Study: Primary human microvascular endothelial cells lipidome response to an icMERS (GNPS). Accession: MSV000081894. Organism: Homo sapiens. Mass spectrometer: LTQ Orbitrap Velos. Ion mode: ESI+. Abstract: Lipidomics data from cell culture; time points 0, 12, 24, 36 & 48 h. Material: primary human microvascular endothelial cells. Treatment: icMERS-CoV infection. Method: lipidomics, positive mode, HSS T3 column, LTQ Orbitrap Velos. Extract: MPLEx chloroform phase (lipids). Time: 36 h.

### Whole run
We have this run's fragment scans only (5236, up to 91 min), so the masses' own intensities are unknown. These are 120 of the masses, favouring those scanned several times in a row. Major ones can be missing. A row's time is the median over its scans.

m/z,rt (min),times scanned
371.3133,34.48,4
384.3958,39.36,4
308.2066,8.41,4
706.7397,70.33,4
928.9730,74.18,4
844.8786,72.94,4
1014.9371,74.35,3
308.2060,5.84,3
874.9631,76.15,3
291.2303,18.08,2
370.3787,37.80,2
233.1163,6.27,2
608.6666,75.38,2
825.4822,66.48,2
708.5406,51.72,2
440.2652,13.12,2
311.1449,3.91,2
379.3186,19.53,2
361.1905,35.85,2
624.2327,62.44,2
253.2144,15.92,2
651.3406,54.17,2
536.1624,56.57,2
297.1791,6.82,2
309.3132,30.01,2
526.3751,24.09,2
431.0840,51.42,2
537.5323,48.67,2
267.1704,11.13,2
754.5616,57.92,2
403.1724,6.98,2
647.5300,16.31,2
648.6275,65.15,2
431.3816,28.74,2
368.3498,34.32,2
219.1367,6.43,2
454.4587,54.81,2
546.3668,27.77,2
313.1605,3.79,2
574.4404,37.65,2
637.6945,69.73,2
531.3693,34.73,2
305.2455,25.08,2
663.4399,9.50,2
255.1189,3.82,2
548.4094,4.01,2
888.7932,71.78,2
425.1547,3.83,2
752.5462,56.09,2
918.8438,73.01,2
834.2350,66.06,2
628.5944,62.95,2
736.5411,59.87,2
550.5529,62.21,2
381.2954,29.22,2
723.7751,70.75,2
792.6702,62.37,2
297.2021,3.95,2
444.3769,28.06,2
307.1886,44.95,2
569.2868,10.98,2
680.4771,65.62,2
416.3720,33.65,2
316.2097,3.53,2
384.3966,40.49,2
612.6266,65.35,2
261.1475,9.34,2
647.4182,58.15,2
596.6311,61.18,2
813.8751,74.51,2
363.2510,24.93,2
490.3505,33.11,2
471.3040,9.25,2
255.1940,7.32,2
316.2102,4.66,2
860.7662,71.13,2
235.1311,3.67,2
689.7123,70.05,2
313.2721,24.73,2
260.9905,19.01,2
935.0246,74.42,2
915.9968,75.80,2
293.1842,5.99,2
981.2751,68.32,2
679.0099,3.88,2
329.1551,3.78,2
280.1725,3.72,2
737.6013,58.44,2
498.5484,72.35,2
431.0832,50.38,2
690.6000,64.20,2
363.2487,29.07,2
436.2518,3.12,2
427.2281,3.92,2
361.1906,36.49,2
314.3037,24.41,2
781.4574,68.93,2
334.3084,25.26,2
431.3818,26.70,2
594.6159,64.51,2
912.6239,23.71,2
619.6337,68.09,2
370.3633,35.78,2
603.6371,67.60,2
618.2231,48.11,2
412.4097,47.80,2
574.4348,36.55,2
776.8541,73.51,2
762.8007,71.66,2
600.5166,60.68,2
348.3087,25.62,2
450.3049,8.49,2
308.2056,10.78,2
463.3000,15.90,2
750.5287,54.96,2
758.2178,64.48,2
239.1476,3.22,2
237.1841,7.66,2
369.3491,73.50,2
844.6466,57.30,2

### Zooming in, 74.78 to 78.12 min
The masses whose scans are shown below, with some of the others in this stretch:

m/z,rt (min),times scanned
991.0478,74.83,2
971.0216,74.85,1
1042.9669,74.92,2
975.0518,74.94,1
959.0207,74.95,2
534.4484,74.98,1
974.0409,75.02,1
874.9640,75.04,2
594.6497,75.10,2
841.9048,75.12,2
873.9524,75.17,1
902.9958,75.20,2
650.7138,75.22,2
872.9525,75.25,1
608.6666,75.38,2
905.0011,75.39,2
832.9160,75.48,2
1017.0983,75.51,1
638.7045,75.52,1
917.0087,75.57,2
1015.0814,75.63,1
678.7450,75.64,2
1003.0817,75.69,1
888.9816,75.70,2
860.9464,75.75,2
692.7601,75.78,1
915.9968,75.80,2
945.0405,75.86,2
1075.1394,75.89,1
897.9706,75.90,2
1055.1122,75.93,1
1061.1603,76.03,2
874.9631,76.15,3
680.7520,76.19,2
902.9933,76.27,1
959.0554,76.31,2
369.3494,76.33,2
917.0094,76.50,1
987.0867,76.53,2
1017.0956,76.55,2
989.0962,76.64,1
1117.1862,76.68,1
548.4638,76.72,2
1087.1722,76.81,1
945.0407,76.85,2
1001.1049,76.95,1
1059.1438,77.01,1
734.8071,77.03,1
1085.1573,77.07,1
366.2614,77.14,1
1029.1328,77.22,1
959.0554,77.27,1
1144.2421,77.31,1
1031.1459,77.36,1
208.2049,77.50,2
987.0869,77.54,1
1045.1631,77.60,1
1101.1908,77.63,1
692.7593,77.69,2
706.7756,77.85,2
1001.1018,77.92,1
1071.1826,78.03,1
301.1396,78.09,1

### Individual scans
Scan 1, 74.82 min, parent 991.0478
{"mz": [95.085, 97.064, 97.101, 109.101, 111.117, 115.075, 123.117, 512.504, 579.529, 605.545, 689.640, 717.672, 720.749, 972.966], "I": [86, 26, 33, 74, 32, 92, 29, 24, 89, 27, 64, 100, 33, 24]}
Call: Small ions: 123.117 C9H15+, 111.117 C8H15+, 109.101 C8H13+, 97.101 C7H13+, 95.085 C7H11+. Formula: undetermined. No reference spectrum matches.

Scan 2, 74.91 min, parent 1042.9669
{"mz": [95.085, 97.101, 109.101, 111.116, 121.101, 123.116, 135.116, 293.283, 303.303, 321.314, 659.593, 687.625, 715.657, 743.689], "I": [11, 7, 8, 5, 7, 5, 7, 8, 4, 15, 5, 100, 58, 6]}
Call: Ion C67H128NO6+, likely [M+NH4]+ of C67H124O6; structure open. (p = 0.99). Likely class: Glycerolipids.
Fragment ions:
743.689: C49H91O4+
715.657: C47H87O4+
687.625: C45H83O4+
659.593: C43H79O4+
321.314: C22H41O+
303.303: C22H39+
293.283: C20H37O+
135.116: C10H15+
123.116: C9H15+
121.101: C9H13+
111.116: C8H15+
109.101: C8H13+
97.101: C7H13+
95.085: C7H11+

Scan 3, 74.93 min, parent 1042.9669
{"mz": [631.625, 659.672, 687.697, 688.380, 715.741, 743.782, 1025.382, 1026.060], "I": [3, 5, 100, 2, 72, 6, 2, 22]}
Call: Ion C67H128NO6+, likely [M+NH4]+ of C67H124O6; structure open. (p = 0.86). Likely class: Glycerolipids.
Fragment ions:
687.697: C47H91O2+

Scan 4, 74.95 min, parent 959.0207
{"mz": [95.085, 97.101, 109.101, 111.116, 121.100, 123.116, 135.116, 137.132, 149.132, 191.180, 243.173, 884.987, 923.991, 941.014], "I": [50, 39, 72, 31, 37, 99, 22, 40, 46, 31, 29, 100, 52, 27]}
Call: Precursor loses H2O to 941.014. Small ions: 149.132 C11H17+, 137.132 C10H17+, 135.116 C10H15+, 123.116 C9H15+, 121.100 C9H13+, 111.116 C8H15+, 109.101 C8H13+, 97.101 C7H13+, 95.085 C7H11+. Formula: undetermined. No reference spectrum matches.

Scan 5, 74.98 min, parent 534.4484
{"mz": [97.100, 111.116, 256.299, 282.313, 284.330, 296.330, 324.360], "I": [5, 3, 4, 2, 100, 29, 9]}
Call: Best ion formula, uncertain: C33H60NO4+. (p = 0.68).
Fragment ions:
324.360: C22H46N+
296.330: C20H42N+
284.330: C19H42N+
97.100: C7H13+

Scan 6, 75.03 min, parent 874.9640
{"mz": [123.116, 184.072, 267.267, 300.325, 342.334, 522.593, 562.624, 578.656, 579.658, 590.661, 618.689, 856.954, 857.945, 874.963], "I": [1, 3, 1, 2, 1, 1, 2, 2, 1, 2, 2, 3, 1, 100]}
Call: Precursor loses H2O to 856.954. Small ions: 123.116 C9H15+. Formula: undetermined. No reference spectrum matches.

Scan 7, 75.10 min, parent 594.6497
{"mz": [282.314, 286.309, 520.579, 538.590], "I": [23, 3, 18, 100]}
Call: Best ion formula, uncertain: C40H84NO+. (p = 0.85). Likely class: Organonitrogen compounds.
Structure candidates for C40H83NO [M+H]+, most likely first:
CCCCCCCCCCCCCCCCCC[N+]([O-])(CCCCCCCCCCCCCCCCCC)C(C)(C)C (in silico): 0.05
N-butyl-N-octadecyloctadecan-1-amine oxide, CCCCCCCCCCCCCCCCCC[N+]([O-])(CCCC)CCCCCCCCCCCCCCCCCC: 0.05
not listed: 0.90
Fragment ions:
538.590: C36H76NO+ (C4H8 lost)
520.579: C36H74N+ (C4H10O lost)
282.314: C19H40N+

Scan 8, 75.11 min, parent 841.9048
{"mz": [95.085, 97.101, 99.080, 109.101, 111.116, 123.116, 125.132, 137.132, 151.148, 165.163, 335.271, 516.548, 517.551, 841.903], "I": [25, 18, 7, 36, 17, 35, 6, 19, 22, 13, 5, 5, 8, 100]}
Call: Small ions: 165.163 C12H21+, 151.148 C11H19+, 137.132 C10H17+, 125.132 C9H17+, 123.116 C9H15+, 111.116 C8H15+, 109.101 C8H13+, 97.101 C7H13+, 95.085 C7H11+. Formula: undetermined. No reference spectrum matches.

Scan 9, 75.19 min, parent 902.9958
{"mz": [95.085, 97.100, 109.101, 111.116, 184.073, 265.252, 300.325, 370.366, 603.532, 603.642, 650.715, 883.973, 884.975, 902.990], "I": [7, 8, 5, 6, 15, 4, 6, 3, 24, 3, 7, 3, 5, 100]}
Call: Small ions: 111.116 C8H15+, 109.101 C8H13+, 97.100 C7H13+, 95.085 C7H11+. Formula: undetermined. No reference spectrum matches.

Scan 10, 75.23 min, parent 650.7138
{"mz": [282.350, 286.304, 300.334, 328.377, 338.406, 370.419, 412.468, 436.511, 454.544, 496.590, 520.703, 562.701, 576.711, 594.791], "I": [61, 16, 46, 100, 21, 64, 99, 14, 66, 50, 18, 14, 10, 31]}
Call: The ion is C44H92NO+. A better scan would help confirm this.

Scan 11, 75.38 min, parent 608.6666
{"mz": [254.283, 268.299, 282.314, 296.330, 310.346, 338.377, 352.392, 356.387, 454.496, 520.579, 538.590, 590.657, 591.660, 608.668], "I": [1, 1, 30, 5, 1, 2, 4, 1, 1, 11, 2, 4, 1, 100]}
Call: The ion is C41H86NO+. (p = 0.98).
Fragment ions:
608.668: C41H86NO+ precursor
590.657: C41H84N+ (H2O lost)
538.590: C36H76NO+ (C5H10 lost)
520.579: C36H74N+ (C5H12O lost)
454.496: C30H64NO+
352.392: C24H50N+
338.377: C23H48N+
296.330: C20H42N+
282.314: C19H40N+

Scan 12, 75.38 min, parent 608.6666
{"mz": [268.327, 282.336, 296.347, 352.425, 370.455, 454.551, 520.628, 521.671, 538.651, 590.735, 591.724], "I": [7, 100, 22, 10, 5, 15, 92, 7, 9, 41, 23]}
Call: The ion is C41H86NO+. A better scan would help confirm this.

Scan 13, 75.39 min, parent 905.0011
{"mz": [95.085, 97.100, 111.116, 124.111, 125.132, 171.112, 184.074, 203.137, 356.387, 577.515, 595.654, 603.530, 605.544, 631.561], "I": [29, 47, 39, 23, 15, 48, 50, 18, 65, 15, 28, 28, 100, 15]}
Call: Small ions: 125.132 C9H17+, 124.111 C8H14N+, 111.116 C8H15+, 97.100 C7H13+, 95.085 C7H11+. Formula: undetermined. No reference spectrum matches.

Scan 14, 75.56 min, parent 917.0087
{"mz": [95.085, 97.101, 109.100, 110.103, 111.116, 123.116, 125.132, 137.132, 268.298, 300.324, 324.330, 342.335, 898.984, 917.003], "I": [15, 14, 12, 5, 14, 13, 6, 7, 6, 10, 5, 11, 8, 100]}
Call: Small ions: 137.132 C10H17+, 125.132 C9H17+, 123.116 C9H15+, 111.116 C8H15+, 109.100 C8H13+, 97.101 C7H13+, 95.085 C7H11+. Formula: undetermined. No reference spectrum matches.

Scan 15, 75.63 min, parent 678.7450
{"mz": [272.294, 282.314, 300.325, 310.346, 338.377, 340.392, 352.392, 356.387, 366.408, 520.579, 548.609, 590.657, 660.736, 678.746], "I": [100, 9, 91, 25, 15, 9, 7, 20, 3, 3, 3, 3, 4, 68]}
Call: Level 4: C46H96NO+.
Fragment ions:
678.746: C46H96NO+ precursor
356.387: C23H50NO+
352.392: C24H50N+
340.392: C23H50N+
338.377: C23H48N+
310.346: C21H44N+
300.325: C19H42NO+
282.314: C19H40N+
272.294: C17H38NO+

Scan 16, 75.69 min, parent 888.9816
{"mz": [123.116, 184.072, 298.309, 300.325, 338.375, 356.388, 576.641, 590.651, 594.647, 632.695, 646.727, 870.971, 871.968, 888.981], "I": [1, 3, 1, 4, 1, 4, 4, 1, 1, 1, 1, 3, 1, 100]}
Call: Precursor loses H2O to 870.971. Small ions: 123.116 C9H15+. Formula: undetermined. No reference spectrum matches.

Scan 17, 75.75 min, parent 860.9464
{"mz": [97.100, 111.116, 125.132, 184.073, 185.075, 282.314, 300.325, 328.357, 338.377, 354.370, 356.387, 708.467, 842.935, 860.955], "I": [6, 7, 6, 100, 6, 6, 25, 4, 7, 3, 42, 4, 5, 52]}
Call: Small ions: 125.132 C9H17+, 111.116 C8H15+, 97.100 C7H13+. Formula: undetermined. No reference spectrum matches.

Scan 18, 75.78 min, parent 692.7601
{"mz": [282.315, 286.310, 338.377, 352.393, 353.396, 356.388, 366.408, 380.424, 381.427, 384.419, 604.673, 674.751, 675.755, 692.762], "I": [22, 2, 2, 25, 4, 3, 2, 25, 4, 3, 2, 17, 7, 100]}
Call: Best formula C47H97NO as [M+H]+; not identified further.
Fragment ions:
692.762: C47H98NO+ precursor
674.751: C47H96N+ (H2O lost)
604.673: C42H86N+ (C5H12O lost)
384.419: C25H54NO+
380.424: C26H54N+
366.408: C25H52N+
356.388: C23H50NO+
352.393: C24H50N+
338.377: C23H48N+
286.310: C18H40NO+
282.315: C19H40N+

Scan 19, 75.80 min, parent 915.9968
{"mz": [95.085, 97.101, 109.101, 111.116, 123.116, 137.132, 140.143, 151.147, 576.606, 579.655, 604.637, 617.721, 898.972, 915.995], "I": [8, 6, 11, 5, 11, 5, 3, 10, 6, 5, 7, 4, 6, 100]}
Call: Precursor loses NH3 to 898.972. Small ions: 151.147 C11H19+, 140.143 C9H18N+, 137.132 C10H17+, 123.116 C9H15+, 111.116 C8H15+, 109.101 C8H13+, 97.101 C7H13+, 95.085 C7H11+. Formula: undetermined. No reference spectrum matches.

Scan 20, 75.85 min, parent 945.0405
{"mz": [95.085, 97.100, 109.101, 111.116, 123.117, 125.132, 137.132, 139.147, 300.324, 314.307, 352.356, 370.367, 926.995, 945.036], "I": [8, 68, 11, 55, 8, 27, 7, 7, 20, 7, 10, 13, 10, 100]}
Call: Small ions: 139.147 C10H19+, 137.132 C10H17+, 125.132 C9H17+, 123.117 C9H15+, 111.116 C8H15+, 109.101 C8H13+, 97.100 C7H13+, 95.085 C7H11+. Formula: undetermined. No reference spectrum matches.

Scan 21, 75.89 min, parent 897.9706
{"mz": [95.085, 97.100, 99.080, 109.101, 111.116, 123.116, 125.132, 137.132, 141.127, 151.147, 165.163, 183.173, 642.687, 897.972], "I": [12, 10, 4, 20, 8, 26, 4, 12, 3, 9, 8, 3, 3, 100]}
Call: Small ions: 165.163 C12H21+, 151.147 C11H19+, 137.132 C10H17+, 125.132 C9H17+, 123.116 C9H15+, 111.116 C8H15+, 109.101 C8H13+, 97.100 C7H13+, 95.085 C7H11+. Formula: undetermined. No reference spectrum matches.

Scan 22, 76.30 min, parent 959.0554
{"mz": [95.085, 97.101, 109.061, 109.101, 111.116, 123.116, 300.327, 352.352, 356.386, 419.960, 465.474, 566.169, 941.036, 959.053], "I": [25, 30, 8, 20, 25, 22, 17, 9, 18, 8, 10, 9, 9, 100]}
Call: Small ions: 123.116 C9H15+, 111.116 C8H15+, 109.101 C8H13+, 97.101 C7H13+, 95.085 C7H11+. Formula: undetermined. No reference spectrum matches.

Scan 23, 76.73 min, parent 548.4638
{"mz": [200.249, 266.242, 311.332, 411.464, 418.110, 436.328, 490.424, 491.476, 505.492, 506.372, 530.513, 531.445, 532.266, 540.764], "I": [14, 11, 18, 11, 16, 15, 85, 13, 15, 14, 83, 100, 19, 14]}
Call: Best ion formula, uncertain: C34H62NO4+.

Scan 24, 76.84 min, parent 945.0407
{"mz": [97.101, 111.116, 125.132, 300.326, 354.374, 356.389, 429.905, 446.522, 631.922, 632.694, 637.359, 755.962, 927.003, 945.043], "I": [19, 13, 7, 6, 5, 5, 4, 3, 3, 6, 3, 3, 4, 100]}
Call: Small ions: 125.132 C9H17+, 111.116 C8H15+, 97.101 C7H13+. Formula: undetermined. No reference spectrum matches.

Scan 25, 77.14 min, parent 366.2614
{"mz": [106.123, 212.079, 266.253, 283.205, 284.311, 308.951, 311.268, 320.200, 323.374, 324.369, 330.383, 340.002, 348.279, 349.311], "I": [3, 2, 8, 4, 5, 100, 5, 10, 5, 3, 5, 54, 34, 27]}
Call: Best ion formula, uncertain: C21H36NO4+. A better scan would help confirm this. Some main peaks are unassigned, so the spectrum may be mixed.

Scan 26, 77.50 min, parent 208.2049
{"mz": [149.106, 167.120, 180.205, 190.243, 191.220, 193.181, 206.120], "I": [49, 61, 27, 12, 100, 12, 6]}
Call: Ion C14H26N+, likely [M+H]+ of C14H25N; structure open. Some main peaks are unassigned, so the spectrum may be mixed.

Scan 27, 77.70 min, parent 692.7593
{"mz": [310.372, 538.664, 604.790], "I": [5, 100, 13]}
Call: Reads as inorganic or metal-containing ion. (p = 0.65)

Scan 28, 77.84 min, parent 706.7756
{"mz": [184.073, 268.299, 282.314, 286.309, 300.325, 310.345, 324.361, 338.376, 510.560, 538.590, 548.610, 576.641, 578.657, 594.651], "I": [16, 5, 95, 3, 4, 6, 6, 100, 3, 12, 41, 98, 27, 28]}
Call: Best ion formula, uncertain: C48H100NO+. (p = 0.67).
Fragment ions:
594.651: C40H84NO+
578.657: C40H84N+
576.641: C40H82N+
548.610: C38H78N+
538.590: C36H76NO+
338.376: C23H48N+
324.361: C22H46N+
310.345: C21H44N+
300.325: C19H42NO+
282.314: C19H40N+
268.299: C18H38N+

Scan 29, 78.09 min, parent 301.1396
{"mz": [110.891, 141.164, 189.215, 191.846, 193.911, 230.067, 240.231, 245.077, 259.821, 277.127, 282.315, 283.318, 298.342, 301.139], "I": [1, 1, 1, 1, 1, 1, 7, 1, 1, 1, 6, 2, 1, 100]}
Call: Precursor loses C4H8 to 245.077. Small ions: 141.164 C10H21+. Formula: undetermined. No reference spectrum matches.

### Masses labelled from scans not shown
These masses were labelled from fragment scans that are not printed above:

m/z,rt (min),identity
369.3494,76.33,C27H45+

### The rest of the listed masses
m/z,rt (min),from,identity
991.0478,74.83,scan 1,not assigned
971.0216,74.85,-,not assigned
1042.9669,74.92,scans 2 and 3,probably C67H124O6 [M+NH4]+
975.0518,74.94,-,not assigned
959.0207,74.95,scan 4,not assigned
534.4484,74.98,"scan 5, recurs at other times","tentatively C33H60NO4+ (perhaps background, or a peak's tail)"
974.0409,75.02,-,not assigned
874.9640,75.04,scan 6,not assigned
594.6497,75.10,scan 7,tentatively C40H84NO+
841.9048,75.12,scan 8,not assigned
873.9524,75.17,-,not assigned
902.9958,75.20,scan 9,not assigned
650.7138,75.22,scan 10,probably C44H92NO+
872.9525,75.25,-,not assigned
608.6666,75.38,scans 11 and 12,C41H86NO+
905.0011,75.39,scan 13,not assigned
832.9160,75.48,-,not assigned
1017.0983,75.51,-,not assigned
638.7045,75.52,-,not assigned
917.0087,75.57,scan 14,not assigned
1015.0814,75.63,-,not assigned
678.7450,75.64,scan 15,C46H96NO+
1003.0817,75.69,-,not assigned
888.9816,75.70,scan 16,not assigned
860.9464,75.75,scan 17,not assigned
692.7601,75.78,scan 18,probably C47H97NO [M+H]+
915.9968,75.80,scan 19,not assigned
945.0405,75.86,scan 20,not assigned
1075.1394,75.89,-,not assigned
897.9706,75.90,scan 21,not assigned
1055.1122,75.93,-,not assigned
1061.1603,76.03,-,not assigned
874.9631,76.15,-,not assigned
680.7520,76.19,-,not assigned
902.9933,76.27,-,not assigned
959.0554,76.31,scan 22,not assigned
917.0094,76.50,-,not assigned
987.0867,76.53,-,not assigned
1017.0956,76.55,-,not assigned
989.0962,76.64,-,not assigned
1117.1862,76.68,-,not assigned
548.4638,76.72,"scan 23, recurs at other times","tentatively C34H62NO4+ (perhaps background, or a peak's tail)"
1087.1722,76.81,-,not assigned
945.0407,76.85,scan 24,not assigned
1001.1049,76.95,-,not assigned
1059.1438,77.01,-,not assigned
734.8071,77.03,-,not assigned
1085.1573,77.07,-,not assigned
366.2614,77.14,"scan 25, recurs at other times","tentatively C21H36NO4+ (the spectrum may be mixed) (perhaps background, or a peak's tail)"
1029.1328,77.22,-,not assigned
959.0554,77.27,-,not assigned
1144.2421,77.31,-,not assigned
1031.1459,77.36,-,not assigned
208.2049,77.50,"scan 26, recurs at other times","probably C14H25N [M+H]+ (the spectrum may be mixed) (perhaps background, or a peak's tail)"
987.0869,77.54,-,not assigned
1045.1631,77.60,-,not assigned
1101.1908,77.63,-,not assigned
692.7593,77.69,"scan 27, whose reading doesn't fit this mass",not assigned
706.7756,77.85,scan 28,tentatively C48H100NO+
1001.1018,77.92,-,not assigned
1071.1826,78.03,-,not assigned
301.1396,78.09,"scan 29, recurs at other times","not assigned (perhaps background, or a peak's tail)"